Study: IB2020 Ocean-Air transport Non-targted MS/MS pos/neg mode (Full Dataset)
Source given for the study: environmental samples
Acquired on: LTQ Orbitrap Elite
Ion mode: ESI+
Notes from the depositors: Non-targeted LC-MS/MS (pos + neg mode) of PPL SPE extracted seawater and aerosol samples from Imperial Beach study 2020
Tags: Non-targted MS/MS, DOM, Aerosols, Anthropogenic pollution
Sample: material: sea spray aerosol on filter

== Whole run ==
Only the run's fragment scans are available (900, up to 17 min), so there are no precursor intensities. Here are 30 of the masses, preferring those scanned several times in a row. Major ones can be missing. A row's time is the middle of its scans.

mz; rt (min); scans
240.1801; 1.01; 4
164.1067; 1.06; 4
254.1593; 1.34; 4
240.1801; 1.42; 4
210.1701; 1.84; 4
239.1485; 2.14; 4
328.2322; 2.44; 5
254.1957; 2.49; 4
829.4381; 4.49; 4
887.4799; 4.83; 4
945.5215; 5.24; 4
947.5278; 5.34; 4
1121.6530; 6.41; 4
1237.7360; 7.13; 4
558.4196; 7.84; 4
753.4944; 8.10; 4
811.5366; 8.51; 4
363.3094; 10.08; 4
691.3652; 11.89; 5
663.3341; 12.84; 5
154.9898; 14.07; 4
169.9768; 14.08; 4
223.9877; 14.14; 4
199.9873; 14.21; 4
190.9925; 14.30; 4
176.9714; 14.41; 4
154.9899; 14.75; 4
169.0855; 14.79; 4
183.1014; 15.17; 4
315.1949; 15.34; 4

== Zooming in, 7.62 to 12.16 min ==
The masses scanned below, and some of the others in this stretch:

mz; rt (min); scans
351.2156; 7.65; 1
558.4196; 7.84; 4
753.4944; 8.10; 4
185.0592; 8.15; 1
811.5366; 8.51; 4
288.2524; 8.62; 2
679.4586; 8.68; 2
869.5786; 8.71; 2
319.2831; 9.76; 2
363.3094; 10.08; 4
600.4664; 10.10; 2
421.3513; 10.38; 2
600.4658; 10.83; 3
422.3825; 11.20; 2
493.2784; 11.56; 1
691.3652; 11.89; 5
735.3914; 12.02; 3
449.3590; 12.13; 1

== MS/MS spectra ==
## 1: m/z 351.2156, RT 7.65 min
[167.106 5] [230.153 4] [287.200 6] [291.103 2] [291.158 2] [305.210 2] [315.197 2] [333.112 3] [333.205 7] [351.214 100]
Ion formula C20H31O5+; adduct and structure open. Estimated probability 0.99.
Peak formulas, by exact mass: m/z 167.106 C10H15O2+; m/z 287.200 C19H27O2+ (loss of CH2O2 + H2O); m/z 291.158 C17H23O4+ (loss of C3H8O); m/z 305.210 C19H29O3+ (loss of CH2O2); m/z 333.205 C20H29O4+ (loss of H2O); m/z 351.214 C20H31O5+ (precursor)

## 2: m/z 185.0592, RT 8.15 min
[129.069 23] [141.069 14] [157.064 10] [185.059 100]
Ion formula C12H9O2+; adduct and structure open. Estimated probability 1.00.
Peak formulas, by exact mass: m/z 129.069 C10H9+ (loss of C2O2); m/z 141.069 C11H9+ (loss of CO2); m/z 157.064 C11H9O+ (loss of CO); m/z 185.059 C12H9O2+ (precursor)

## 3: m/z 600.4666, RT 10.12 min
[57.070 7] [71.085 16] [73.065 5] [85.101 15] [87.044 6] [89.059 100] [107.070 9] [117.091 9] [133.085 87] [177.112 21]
[M+NH4]+, C30H62O10, C(COCCOCCOCCOCCOCCCCCCCCCCCC)OCCOCCOCCOCCO, Polidocanol [level 2] The spectrum does not place double bonds or branches. Class: Organooxygen compounds.
Peak formulas, by exact mass: m/z 57.070 C4H9+; m/z 71.085 C5H11+; m/z 73.065 C4H9O+; m/z 85.101 C6H13+; m/z 87.044 C4H7O2+; m/z 89.059 C4H9O2+; m/z 107.070 C4H11O3+; m/z 117.091 C6H13O2+; m/z 133.085 C6H13O3+; m/z 177.112 C8H17O4+

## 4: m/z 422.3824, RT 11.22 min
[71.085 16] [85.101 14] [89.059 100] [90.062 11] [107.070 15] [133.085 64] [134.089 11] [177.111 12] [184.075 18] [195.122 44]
C23H52NO5+; most likely C23H48O5 as [M+NH4]+. No structure assigned. Estimated probability 0.92. Likely class: Organooxygen compounds.
Peak formulas, by exact mass: m/z 71.085 C5H11+; m/z 85.101 C6H13+; m/z 107.070 C4H11O3+; m/z 195.122 C8H19O5+
Ranked candidates for C23H48O5 [M+NH4]+: 2-[2-[2-(2-pentadecoxyethoxy)ethoxy]ethoxy]ethanol, CCCCCCCCCCCCCCCOCCOCCOCCOCCO (0.53); none of these (0.47)

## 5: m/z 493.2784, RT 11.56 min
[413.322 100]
C22H46NaO8S+; most likely C22H46O8S as [M+Na]+. No structure assigned. Estimated probability 0.91.
Peak formulas, by exact mass: m/z 413.322 C22H46NaO5+ (loss of SO3)

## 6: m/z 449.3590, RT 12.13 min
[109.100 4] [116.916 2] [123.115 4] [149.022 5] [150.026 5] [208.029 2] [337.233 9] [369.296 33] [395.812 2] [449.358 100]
C26H50NaO4+; most likely C26H50O4 as [M+Na]+. No structure assigned. Estimated probability 0.92. Likely class: Fatty Acyls. This ion alone may not settle the call.
Peak formulas, by exact mass: m/z 109.100 C8H13+; m/z 123.115 C9H15+; m/z 337.233 C18H34NaO4+; m/z 369.296 C20H42NaO4+ (loss of C6H8); m/z 449.358 C26H50NaO4+ (precursor)

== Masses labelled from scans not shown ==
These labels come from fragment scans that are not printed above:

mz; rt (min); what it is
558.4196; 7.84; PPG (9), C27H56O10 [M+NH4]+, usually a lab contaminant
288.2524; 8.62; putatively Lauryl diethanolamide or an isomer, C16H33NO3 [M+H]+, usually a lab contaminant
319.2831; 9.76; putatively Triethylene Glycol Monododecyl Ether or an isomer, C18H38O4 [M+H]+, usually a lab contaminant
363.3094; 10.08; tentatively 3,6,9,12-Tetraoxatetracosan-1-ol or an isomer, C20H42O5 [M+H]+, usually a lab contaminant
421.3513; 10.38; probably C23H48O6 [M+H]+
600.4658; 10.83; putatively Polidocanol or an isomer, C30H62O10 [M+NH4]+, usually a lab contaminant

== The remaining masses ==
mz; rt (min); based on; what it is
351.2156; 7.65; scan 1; C20H31O5+
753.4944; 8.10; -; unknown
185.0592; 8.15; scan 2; C12H9O2+
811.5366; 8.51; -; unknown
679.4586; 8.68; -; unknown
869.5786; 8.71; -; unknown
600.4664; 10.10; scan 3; putatively Polidocanol or an isomer, C30H62O10 [M+NH4]+, usually a lab contaminant
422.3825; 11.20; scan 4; probably C23H48O5 [M+NH4]+
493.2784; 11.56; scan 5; probably C22H46O8S [M+Na]+
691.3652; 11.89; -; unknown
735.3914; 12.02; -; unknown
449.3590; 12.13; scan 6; probably C26H50O4 [M+Na]+